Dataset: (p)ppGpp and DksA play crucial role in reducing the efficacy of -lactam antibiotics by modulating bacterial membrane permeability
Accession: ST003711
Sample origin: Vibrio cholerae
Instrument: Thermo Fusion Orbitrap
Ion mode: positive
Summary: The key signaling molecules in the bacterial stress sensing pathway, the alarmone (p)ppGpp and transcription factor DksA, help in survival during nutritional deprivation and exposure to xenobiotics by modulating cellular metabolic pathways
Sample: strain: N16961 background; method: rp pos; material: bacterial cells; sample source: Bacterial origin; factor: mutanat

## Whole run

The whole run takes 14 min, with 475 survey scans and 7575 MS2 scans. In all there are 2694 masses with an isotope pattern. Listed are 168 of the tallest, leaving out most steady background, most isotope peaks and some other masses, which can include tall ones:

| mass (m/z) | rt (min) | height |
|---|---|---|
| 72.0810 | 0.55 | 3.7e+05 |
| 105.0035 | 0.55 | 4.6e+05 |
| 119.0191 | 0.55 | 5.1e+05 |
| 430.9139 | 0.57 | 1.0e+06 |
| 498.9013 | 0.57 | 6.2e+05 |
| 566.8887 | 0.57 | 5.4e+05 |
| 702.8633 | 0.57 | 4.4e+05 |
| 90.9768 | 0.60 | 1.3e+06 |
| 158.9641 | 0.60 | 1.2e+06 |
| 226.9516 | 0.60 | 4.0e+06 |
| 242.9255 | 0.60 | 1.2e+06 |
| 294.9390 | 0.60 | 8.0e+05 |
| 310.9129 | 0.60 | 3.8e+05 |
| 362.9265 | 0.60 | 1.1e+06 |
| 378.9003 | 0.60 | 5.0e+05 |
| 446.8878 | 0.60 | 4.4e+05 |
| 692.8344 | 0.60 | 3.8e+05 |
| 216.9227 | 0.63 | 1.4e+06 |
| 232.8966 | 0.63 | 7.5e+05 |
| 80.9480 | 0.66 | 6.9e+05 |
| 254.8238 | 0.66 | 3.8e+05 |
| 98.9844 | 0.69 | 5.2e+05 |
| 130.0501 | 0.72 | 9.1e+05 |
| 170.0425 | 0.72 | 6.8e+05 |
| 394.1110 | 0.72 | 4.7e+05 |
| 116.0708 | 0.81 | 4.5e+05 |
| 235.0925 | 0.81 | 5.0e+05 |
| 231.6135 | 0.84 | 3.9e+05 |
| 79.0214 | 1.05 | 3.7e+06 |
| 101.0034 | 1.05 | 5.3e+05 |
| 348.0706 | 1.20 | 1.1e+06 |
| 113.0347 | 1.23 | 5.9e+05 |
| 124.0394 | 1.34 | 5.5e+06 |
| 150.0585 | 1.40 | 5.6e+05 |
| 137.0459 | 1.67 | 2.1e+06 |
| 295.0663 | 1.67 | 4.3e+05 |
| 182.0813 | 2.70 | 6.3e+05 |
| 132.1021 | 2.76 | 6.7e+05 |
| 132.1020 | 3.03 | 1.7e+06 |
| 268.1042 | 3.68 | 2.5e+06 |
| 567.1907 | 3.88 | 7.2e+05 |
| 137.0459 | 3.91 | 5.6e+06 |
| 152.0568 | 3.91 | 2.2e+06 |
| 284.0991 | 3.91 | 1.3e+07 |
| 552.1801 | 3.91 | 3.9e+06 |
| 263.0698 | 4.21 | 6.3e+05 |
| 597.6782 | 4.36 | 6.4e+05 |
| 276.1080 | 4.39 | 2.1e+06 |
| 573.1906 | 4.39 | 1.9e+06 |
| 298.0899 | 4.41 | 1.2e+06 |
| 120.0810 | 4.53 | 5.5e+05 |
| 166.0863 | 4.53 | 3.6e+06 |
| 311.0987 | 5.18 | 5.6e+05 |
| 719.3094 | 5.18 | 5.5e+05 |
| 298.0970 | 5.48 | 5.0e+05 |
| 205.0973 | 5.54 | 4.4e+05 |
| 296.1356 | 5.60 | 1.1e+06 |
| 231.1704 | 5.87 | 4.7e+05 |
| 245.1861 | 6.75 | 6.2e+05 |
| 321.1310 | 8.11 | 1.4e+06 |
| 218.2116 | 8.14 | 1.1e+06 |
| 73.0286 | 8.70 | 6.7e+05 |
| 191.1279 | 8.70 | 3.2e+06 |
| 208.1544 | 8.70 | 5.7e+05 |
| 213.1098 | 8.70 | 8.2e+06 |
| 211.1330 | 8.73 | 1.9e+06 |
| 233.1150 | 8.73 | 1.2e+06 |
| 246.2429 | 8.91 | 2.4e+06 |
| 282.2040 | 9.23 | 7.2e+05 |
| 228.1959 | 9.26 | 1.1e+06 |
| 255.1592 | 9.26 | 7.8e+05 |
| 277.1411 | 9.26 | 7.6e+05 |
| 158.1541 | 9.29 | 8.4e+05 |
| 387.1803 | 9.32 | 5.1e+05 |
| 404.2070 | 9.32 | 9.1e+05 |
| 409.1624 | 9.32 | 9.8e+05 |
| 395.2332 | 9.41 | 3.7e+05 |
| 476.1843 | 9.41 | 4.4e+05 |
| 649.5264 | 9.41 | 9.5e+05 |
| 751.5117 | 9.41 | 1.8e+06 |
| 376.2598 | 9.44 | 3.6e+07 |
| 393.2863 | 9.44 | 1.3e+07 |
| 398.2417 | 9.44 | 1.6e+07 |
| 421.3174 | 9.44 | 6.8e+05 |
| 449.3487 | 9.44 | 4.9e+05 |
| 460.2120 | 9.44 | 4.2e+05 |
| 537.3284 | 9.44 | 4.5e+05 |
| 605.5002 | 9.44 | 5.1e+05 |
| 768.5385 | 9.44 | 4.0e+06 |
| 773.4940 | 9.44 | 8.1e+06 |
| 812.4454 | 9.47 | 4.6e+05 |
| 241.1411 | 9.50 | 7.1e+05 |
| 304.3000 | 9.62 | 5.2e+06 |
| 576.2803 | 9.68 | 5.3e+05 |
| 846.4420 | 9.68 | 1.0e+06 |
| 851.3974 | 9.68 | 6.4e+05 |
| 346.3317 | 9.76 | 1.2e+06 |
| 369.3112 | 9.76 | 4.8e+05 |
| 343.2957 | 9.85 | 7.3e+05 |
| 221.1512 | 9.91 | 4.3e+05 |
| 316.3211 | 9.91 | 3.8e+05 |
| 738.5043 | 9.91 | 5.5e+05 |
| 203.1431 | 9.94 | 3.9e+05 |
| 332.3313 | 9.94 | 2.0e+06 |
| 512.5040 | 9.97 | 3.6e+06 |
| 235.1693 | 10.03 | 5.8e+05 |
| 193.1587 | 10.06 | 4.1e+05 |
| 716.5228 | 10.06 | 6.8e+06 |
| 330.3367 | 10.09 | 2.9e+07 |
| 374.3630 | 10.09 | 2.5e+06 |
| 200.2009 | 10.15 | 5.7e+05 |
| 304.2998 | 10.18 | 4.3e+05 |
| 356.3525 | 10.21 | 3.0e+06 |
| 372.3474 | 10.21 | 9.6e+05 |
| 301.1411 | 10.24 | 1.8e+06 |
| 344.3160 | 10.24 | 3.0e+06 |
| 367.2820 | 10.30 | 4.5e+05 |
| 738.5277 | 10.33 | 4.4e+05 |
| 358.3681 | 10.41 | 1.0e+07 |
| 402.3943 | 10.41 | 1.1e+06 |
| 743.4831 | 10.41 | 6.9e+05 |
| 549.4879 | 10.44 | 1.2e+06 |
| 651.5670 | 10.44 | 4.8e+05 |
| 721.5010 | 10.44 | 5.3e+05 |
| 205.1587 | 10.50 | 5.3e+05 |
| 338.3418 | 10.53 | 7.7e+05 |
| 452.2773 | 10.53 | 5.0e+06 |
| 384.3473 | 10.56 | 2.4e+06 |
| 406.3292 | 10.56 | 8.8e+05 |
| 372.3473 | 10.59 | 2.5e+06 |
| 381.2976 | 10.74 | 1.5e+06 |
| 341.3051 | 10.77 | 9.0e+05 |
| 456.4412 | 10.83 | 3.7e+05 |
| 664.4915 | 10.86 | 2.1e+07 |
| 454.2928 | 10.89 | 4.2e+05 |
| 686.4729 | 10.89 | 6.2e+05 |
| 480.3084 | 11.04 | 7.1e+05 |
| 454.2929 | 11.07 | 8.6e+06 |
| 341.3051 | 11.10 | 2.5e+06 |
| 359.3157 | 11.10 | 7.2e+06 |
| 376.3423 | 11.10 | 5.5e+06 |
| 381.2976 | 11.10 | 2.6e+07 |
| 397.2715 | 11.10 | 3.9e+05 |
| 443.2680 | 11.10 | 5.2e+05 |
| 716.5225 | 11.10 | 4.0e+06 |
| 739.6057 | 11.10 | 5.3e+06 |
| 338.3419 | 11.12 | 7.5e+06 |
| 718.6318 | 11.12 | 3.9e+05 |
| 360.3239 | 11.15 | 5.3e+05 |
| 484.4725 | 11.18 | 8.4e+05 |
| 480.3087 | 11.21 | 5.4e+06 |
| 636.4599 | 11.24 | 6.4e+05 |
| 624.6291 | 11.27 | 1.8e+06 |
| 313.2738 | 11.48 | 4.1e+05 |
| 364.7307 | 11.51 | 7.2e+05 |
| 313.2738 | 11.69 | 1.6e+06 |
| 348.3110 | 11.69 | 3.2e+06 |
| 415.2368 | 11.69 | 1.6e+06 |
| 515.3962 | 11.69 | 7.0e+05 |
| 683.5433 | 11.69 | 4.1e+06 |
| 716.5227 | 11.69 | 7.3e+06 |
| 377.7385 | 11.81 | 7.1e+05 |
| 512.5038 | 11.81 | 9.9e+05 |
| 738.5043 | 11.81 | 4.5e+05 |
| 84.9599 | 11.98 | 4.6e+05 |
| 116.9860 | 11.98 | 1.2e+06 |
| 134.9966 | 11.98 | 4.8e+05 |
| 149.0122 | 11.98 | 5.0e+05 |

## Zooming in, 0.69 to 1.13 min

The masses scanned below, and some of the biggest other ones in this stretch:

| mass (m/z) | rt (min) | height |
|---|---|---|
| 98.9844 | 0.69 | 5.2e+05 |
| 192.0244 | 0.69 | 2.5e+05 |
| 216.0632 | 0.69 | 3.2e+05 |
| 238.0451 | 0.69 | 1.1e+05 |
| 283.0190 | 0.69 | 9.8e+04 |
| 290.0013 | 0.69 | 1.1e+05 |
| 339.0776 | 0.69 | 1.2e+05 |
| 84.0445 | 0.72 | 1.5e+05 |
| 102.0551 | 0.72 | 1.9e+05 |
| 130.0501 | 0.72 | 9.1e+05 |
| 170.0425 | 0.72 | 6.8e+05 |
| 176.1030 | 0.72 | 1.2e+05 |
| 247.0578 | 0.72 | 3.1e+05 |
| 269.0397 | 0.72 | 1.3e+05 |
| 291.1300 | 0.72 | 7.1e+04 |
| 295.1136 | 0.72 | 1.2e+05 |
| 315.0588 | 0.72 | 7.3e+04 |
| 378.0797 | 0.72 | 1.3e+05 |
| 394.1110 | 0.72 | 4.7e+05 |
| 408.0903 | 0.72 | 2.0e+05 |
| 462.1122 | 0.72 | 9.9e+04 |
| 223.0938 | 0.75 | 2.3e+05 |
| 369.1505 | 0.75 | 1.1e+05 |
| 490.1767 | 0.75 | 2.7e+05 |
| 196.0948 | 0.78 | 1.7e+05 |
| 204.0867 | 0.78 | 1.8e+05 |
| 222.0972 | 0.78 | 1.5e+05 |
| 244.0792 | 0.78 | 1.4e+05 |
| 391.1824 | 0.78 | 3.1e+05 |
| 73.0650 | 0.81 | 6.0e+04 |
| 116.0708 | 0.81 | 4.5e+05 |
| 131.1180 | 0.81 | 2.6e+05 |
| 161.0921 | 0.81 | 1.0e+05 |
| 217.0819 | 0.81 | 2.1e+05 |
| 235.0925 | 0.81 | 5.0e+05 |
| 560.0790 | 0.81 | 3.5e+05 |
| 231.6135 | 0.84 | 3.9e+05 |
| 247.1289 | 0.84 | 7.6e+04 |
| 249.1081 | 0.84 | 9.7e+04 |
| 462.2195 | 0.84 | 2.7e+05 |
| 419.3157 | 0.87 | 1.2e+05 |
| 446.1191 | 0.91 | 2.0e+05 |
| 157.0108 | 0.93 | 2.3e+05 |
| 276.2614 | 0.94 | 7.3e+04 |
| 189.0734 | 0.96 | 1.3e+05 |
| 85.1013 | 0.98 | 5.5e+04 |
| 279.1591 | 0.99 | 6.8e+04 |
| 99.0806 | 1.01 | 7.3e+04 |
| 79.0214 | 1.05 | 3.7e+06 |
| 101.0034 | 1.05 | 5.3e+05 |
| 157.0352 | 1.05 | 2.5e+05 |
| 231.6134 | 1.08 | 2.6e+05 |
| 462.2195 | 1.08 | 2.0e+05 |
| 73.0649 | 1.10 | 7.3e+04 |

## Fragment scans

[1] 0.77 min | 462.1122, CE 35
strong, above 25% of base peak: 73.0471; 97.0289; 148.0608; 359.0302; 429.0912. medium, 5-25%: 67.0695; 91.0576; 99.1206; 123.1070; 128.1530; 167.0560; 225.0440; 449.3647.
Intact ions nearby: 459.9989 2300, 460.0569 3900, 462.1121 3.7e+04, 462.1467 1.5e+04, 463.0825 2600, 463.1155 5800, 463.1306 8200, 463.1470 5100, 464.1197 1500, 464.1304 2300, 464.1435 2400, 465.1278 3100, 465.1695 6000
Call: Reads as magnesium adduct ion (MgC16H25N3O9Cl+). A better scan would help confirm this.

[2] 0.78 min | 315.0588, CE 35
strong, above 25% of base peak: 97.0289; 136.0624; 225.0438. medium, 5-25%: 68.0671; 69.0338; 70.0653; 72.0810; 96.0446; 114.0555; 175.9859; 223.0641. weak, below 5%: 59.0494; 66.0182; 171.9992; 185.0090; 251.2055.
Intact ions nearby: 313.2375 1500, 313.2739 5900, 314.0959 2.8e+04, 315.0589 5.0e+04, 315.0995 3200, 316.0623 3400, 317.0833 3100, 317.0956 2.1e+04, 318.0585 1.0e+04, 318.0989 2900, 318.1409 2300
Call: Ion formula probably C8H16N2O9P+.
Fragment ions: 59.0494 = C3H7O+; 69.0338 = C4H5O+; 70.0653 = C4H8N+; 72.0810 = C4H10N+; 96.0446 = C5H6NO+; 97.0289 = C5H5O2+; 114.0555 = C5H8NO2+; 185.0090 = C7H5O6+
Ranked candidates for C8H15N2O9P [M+H]+: Phosphoribosyl-N-formylglycineamide, O=CNCC(=O)NC1OC(COP(=O)(O)O)C(O)C1O 39%; O=CNC(=O)CNC1OC(COP(=O)(O)O)C(O)C1O 6%; none of these 55%

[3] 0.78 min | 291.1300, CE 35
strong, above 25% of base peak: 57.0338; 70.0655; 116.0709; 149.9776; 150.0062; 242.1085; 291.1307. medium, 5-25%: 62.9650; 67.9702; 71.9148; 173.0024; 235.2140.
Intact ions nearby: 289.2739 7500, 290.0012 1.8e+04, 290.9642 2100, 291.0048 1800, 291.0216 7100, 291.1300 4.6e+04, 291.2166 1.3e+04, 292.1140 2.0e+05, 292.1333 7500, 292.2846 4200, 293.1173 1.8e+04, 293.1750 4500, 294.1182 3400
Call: [M+H]+ of C10H18N4O6; best candidate, uncertain: Argininosuccinic acid, N=C(NCCCC(N)C(=O)O)NC(CC(=O)O)C(=O)O.
Fragment ions: 57.0338 = C3H5O+; 70.0655 = C4H8N+; 116.0709 = C5H10NO2+ loss of C5H9N3O4; 291.1307 = precursor
Ranked candidates for C10H18N4O6 [M+H]+: Argininosuccinic acid, N=C(NCCCC(N)C(=O)O)NC(CC(=O)O)C(=O)O 56%; none of these 44%

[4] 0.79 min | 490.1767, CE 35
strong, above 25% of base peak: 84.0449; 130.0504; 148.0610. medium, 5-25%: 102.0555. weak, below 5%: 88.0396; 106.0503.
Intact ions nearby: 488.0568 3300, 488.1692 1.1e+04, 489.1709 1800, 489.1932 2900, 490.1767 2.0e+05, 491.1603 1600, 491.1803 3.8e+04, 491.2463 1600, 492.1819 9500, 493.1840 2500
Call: Reads as magnesium adduct ion (MgC17H30N4O11+).

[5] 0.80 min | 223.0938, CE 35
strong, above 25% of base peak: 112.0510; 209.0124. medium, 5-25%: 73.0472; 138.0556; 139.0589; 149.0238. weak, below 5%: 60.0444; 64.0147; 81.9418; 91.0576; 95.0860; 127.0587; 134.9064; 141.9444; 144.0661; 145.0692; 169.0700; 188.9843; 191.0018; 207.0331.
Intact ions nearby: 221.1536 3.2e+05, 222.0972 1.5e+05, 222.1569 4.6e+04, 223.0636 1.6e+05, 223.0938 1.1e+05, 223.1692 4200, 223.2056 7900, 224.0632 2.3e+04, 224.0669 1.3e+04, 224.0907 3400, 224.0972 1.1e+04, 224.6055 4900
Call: Ion formula C8H11N6O2+; adduct and structure open. A better scan would help confirm this. The spectrum may be mixed.
Fragment ions: 112.0510 = C4H6N3O+ loss of C4H5N3O

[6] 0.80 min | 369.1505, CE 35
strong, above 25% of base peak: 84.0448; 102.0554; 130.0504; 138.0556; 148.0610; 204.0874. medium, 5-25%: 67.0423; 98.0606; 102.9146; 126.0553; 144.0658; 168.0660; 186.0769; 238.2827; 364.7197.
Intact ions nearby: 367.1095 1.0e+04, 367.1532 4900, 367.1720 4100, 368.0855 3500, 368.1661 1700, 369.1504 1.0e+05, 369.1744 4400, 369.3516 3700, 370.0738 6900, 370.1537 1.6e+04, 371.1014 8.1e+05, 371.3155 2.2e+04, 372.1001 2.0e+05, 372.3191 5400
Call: Ion formula probably C13H25N2O10+.
Fragment ions: 84.0448 = C4H6NO+; 98.0606 = C5H8NO+; 102.0554 = C4H8NO2+; 126.0553 = C6H8NO2+; 130.0504 = C5H8NO3+; 138.0556 = C7H8NO2+; 144.0658 = C6H10NO3+; 148.0610 = C5H10NO4+; 168.0660 = C8H10NO3+; 186.0769 = C8H12NO4+ loss of C5H13NO6; 204.0874 = C8H14NO5+ loss of C5H11NO5

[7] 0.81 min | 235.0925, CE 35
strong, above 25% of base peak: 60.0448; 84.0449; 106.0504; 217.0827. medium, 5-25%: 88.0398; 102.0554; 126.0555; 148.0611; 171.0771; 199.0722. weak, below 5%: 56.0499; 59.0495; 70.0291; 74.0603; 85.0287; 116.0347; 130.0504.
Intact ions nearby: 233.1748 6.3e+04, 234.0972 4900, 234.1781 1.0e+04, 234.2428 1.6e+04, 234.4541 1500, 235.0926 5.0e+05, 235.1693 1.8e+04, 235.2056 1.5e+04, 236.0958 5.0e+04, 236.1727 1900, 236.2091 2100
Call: [M+H]+ of C8H14N2O6; a weak lead is H-glu-ser-oh, NC(CCC(=O)O)C(=O)NC(CO)C(=O)O or something close to it.
Fragment ions: 59.0495 = C3H7O+ loss of C5H8N2O5; 60.0448 = C2H6NO+ loss of C6H9NO5; 84.0449 = C4H6NO+ loss of C4H9NO5; 88.0398 = C3H6NO2+ loss of C5H9NO4; 102.0554 = C4H8NO2+ loss of C4H7NO4; 106.0504 = C3H8NO3+ loss of C5H7NO3; 126.0555 = C6H8NO2+ loss of C2H7NO4; 130.0504 = C5H8NO3+ loss of C3H7NO3; 148.0611 = C5H10NO4+ loss of C3H5NO2; 171.0771 = C7H11N2O3+ loss of CH2O2 + H2O; 199.0722 = C8H11N2O4+ loss of 2 H2O; 217.0827 = C8H13N2O5+ loss of H2O

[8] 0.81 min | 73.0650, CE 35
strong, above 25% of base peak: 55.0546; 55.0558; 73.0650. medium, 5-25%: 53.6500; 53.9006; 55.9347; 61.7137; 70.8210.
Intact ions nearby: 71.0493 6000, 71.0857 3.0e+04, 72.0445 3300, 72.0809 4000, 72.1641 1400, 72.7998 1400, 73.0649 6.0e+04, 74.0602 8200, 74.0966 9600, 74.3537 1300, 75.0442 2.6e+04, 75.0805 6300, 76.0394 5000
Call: Ion formula C4H9O+; adduct and structure open.

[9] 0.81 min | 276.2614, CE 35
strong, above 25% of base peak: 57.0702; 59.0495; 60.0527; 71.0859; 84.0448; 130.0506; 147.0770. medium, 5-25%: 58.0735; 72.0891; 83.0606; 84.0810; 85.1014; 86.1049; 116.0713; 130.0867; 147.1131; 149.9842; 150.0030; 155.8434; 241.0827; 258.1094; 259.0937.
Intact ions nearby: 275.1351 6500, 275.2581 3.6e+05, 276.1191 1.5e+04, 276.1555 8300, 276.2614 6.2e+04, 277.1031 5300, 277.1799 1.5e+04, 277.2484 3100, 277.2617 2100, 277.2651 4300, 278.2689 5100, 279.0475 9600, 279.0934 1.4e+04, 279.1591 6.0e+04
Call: Low-mass fragments fit 71.0859 C5H11+, 59.0495 C3H7O+, 57.0702 C4H9+. Formula: undetermined. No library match.

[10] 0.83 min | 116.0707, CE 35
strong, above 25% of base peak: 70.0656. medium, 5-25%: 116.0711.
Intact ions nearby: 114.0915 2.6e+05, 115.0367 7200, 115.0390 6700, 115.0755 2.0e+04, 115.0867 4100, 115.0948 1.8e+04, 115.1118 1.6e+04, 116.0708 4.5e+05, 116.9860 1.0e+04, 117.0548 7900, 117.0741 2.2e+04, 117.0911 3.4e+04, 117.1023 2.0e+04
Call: Likely formula C5H9NO2 ([M+H]+, ion C5H10NO2+). Class: Carboxylic acids and derivatives.
Fragment ions: 70.0656 = C4H8N+ loss of CH2O2; 116.0711 = precursor
Ranked candidates for C5H9NO2 [M+H]+: Proline, O=C(O)C1CCCN1 41%; none of these 59%

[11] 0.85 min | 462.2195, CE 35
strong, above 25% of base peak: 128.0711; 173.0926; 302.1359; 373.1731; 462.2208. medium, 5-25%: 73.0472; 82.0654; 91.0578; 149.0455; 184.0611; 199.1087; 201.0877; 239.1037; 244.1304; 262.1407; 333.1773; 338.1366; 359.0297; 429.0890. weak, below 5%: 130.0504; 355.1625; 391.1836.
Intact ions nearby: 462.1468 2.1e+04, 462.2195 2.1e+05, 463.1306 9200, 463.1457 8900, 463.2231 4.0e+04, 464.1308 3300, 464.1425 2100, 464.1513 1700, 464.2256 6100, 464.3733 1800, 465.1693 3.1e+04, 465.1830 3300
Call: [M+H]+ of C18H31N5O9; a weak lead is Ala-gamma-Glu-meso-Dap-Ala, CC(N)C(=O)NC(CCC(=O)NC(CCCC(N)C(=O)O)C(=O)NC(C)C(=O)O)C(=O)O or something close to it. Class: Carboxylic acids and derivatives.
Fragment ions: 82.0654 = C5H8N+; 128.0711 = C6H10NO2+; 130.0504 = C5H8NO3+; 149.0455 = C5H9O5+; 173.0926 = C7H13N2O3+; 184.0611 = C8H10NO4+; 199.1087 = C9H15N2O3+; 201.0877 = C8H13N2O4+; 239.1037 = C11H15N2O4+; 244.1304 = C10H18N3O4+; 262.1407 = C10H20N3O5+; 302.1359 = C12H20N3O6+ loss of C6H12N2O3; 333.1773 = C13H25N4O6+ loss of C5H7NO3; 338.1366 = C15H20N3O6+; 355.1625 = C15H23N4O6+ loss of C3H9NO3; 373.1731 = C15H25N4O7+ loss of C3H7NO2; 391.1836 = C15H27N4O8+ loss of C3H5NO; 462.2208 = precursor

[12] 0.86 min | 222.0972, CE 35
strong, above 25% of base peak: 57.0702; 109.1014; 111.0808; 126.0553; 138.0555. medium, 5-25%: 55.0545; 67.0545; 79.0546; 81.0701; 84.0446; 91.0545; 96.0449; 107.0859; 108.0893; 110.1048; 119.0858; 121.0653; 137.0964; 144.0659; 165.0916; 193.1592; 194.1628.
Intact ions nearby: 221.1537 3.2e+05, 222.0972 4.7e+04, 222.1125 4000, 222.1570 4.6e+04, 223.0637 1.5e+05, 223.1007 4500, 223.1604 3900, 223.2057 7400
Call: Ion formula probably C8H16NO6+. The spectrum may be mixed.
Fragment ions: 55.0545 = C4H7+ loss of C4H9NO6; 57.0702 = C4H9+ loss of C4H7NO6; 67.0545 = C5H7+ loss of C3H9NO6; 79.0546 = C6H7+; 81.0701 = C6H9+ loss of C2H7NO6; 84.0446 = C4H6NO+ loss of C4H10O5; 91.0545 = C7H7+; 96.0449 = C5H6NO+; 111.0808 = C7H11O+ loss of CH5NO5; 126.0553 = C6H8NO2+; 138.0555 = C7H8NO2+; 144.0659 = C6H10NO3+ loss of C2H6O3
Ranked candidates for C8H15NO6 [M+H]+: N-acetylglucosamine, CC(=O)NC1C(O)OC(CO)C(O)C1O 36%; N-Acetyl-D-Mannosamine, CC(=O)NC(C=O)C(O)C(O)C(O)CO 11%; none of these 53%

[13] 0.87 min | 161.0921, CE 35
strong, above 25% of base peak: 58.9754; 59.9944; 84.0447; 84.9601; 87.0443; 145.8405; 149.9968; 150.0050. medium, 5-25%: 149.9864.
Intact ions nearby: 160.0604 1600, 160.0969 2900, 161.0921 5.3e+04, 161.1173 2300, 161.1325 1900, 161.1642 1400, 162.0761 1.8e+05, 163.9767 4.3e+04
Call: Ion formula probably C6H13N2O3+. Some main peaks are unassigned, so the spectrum may be mixed.

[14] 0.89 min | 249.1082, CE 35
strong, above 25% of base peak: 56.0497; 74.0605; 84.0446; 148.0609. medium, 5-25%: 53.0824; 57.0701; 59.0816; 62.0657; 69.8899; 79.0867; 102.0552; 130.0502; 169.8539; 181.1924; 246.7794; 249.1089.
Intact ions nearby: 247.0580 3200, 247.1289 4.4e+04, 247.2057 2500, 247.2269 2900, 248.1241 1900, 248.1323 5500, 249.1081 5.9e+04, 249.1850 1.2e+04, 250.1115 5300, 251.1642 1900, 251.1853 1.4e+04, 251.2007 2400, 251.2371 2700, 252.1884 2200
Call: [M+H]+ of C9H16N2O6; a weak lead is Thr-Glu, CC(O)C(N)C(=O)NC(CCC(=O)O)C(=O)O or something close to it. Class: Carboxylic acids and derivatives.
Fragment ions: 56.0497 = C3H6N+ loss of C6H11NO6; 57.0701 = C4H9+ loss of C5H8N2O6; 74.0605 = C3H8NO+ loss of C6H9NO5; 84.0446 = C4H6NO+ loss of C5H11NO5; 102.0552 = C4H8NO2+ loss of C5H9NO4; 130.0502 = C5H8NO3+ loss of C4H9NO3; 148.0609 = C5H10NO4+ loss of C4H7NO2; 249.1089 = precursor

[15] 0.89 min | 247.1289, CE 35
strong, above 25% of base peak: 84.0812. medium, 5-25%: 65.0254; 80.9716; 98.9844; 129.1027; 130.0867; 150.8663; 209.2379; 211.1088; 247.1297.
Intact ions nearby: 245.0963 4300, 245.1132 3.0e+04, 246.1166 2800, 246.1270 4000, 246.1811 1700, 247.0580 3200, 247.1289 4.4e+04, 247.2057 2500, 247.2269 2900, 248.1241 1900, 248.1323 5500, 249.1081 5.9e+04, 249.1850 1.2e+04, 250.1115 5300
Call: [M+H]+ of C10H18N2O5; best candidate, uncertain: 6-amino-2-(3-carboxypropanoylamino)hexanoic acid, NCCCCC(NC(=O)CCC(=O)O)C(=O)O.
Fragment ions: 84.0812 = C5H10N+ loss of C5H9NO5; 129.1027 = C6H13N2O+ loss of C4H6O4; 130.0867 = C6H12NO2+ loss of C4H7NO3; 211.1088 = C10H15N2O3+ loss of 2 H2O; 247.1297 = precursor
Ranked candidates for C10H18N2O5 [M+H]+: 6-amino-2-(3-carboxypropanoylamino)hexanoic acid, NCCCCC(NC(=O)CCC(=O)O)C(=O)O 67%; none of these 33%

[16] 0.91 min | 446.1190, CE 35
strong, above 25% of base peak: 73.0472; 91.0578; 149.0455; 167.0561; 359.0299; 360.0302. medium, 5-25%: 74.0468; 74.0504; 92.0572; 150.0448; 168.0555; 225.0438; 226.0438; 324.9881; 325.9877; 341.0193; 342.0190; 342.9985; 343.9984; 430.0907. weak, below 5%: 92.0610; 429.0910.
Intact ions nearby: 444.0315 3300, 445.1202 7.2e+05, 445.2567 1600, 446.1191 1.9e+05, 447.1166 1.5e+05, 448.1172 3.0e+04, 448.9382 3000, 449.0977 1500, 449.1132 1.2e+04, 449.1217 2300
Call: Likely siloxane background ion.

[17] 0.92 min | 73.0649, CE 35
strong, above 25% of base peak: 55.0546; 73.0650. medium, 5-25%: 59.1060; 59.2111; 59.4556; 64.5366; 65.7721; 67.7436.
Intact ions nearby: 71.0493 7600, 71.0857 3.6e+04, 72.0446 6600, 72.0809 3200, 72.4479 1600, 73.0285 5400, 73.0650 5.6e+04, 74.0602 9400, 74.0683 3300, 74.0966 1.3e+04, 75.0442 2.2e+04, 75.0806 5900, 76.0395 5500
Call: Ion formula C4H9O+; adduct and structure open. A better scan would help confirm this.

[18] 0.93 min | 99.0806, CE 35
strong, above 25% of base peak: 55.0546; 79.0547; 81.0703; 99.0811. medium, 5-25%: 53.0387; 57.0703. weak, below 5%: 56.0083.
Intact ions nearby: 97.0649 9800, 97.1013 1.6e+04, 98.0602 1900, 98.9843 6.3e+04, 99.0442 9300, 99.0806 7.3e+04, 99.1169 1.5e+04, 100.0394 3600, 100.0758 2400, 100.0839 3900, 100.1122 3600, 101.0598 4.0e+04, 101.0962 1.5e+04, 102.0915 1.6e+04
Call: Likely formula C6H10O ([M+H]+, ion C6H11O+). The spectrum may be mixed.
Fragment ions: 53.0387 = C4H5+ loss of C2H6O; 55.0546 = C4H7+ loss of C2H4O; 57.0703 = C4H9+ loss of C2H2O; 81.0703 = C6H9+ loss of H2O; 99.0811 = precursor
Ranked candidates for C6H10O [M+H]+: Cyclohexanone, O=C1CCCCC1 21%; 3-methylcyclopentanone, CC1CCC(=O)C1 8%; 4-hexen-3-one, CC=CC(=O)CC 7%; none of these 64%

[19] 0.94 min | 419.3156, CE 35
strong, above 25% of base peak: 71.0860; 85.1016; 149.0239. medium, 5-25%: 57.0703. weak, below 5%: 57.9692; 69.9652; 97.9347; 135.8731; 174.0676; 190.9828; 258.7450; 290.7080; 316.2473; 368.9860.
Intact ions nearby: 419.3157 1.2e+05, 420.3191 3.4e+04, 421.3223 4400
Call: Formula candidates: C26H43O4+ 0.87. If right, neutral C26H42O4, [M+H]+. If C26H43O4+: assigned product ions: 149.0239 C8H5O3+, 85.1016 C6H13+, 71.0860 C5H11+, 57.0703 C4H9+. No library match.

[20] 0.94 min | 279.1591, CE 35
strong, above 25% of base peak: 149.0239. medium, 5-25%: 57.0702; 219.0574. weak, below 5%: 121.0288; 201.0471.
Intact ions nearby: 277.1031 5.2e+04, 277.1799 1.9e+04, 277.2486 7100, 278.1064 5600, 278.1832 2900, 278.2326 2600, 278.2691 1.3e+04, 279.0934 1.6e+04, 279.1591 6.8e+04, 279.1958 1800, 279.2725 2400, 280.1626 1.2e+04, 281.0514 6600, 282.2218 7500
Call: Likely Dibutyl phthalate, CCCCOC(=O)c1ccccc1C(=O)OCCCC or a close isomer (C16H22O4, [M+H]+).
Fragment ions: 57.0702 = C4H9+; 121.0288 = C7H5O2+ loss of C9H18O2; 149.0239 = C8H5O3+ loss of C8H18O

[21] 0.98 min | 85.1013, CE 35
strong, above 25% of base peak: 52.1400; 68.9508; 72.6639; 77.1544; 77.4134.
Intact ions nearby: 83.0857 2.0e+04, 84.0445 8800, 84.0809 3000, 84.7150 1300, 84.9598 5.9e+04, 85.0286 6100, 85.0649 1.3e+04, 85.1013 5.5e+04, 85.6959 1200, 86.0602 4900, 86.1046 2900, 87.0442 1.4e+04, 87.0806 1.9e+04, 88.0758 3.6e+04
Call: Ion formula probably C6H13+. A better scan would help confirm this. Some main peaks are unassigned, so the spectrum may be mixed. The spectrum may be mixed.

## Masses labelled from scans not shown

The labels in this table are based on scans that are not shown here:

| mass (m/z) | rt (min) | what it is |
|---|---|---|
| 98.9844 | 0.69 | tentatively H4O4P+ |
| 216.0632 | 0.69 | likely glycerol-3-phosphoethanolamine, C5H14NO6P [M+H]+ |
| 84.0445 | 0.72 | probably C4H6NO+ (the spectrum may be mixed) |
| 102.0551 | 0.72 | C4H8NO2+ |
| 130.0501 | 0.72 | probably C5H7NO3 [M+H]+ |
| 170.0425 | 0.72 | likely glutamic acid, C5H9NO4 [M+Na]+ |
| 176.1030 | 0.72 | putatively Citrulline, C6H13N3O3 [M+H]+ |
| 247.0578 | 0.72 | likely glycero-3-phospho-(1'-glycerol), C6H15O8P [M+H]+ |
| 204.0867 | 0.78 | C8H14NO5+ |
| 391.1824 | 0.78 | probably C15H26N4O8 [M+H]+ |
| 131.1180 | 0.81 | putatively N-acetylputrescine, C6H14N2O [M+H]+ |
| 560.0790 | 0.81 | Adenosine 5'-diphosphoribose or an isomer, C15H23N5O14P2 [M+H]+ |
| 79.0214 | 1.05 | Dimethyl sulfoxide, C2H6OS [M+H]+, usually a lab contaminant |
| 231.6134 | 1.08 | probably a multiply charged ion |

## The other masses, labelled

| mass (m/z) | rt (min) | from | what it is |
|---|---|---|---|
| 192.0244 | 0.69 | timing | probably [M+2Na-H]+ of the molecule that gives 170.0425 (likely glutamic acid) |
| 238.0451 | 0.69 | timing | probably [M+Na]+ of the molecule that gives 216.0632 (likely glycerol-3-phosphoethanolamine) |
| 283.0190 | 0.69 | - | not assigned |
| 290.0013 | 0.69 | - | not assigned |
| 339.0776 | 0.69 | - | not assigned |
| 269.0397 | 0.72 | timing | probably [M+Na]+ of the molecule that gives 247.0578 (likely glycero-3-phospho-(1'-glycerol)) |
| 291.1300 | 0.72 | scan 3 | tentatively Argininosuccinic acid, C10H18N4O6 [M+H]+ |
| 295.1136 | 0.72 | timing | probably [2M+H]+ of the molecule that gives 170.0425 (likely glutamic acid) |
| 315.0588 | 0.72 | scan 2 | tentatively C8H16N2O9P+ |
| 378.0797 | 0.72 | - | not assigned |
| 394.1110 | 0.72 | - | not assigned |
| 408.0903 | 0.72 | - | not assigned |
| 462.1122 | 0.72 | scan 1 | probably a magnesium adduct ion |
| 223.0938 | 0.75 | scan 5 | probably C8H11N6O2+ (the spectrum may be mixed) |
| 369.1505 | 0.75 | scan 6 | tentatively C13H25N2O10+ |
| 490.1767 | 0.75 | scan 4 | probably a magnesium adduct ion |
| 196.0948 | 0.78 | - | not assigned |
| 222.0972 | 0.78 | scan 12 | tentatively C8H16NO6+ (the spectrum may be mixed) |
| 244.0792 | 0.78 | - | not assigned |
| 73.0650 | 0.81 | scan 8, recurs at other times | probably C4H9O+ (perhaps background, or a peak's tail) |
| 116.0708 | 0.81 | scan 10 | probably C5H9NO2 [M+H]+ |
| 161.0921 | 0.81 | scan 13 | tentatively C6H13N2O3+ (the spectrum may be mixed) |
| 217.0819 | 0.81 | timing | probably [M+H-H2O]+ of the molecule that gives 235.0925 (tentatively H-glu-ser-oh or an isomer) |
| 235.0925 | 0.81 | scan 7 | tentatively H-glu-ser-oh or an isomer, C8H14N2O6 [M+H]+ |
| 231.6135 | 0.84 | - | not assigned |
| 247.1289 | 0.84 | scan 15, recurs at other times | tentatively 6-amino-2-(3-carboxypropanoylamino)hexanoic acid, C10H18N2O5 [M+H]+ (perhaps background, or a peak's tail) |
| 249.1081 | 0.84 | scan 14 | tentatively Thr-Glu or an isomer, C9H16N2O6 [M+H]+ |
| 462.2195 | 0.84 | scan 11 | tentatively Ala-gamma-Glu-meso-Dap-Ala or an isomer, C18H31N5O9 [M+H]+ |
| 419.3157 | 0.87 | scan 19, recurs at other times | not assigned (perhaps background, or a peak's tail) |
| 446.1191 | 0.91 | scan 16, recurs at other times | probably a siloxane background ion (perhaps background, or a peak's tail) |
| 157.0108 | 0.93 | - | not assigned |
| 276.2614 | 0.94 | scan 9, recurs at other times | not assigned (perhaps background, or a peak's tail) |
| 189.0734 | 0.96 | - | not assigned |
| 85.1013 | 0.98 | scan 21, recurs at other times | tentatively C6H13+ (the spectrum may be mixed) (perhaps background, or a peak's tail) |
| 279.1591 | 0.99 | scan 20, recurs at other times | likely Dibutyl phthalate or an isomer, C16H22O4 [M+H]+, usually a lab contaminant (perhaps background, or a peak's tail) |
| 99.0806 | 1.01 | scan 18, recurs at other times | probably C6H10O [M+H]+ (the spectrum may be mixed) (perhaps background, or a peak's tail) |
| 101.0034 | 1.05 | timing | probably [M+Na]+ of the molecule that gives 79.0214 (Dimethyl sulfoxide), usually a lab contaminant |
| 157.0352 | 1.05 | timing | probably [2M+H]+ of the molecule that gives 79.0214 (Dimethyl sulfoxide), usually a lab contaminant |
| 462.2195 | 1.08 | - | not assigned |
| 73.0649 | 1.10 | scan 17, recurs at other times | probably C4H9O+ (perhaps background, or a peak's tail) |

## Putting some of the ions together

- At 0.69 min, 2 masses probably come from one molecule, likely glycerol-3-phosphoethanolamine (C5H14NO6P): 216.0632 [M+H]+ and 238.0451 [M+Na]+.
- At 0.72 min, 3 masses probably come from one molecule, likely glutamic acid (C5H9NO4): 170.0425 [M+Na]+, 192.0244 [M+2Na-H]+ and 295.1136 [2M+H]+.
- At 0.72 min, 2 masses probably come from one molecule, likely glycero-3-phospho-(1'-glycerol) (C6H15O8P): 247.0578 [M+H]+ and 269.0397 [M+Na]+.
- At 0.81 min, 2 masses probably come from one molecule, tentatively H-glu-ser-oh or an isomer (C8H14N2O6): 235.0925 [M+H]+ and 217.0819 [M+H-H2O]+.
- At 1.05 min, 3 masses probably come from one molecule, Dimethyl sulfoxide (C2H6OS), usually a lab contaminant: 79.0214 [M+H]+, 101.0034 [M+Na]+ and 157.0352 [2M+H]+.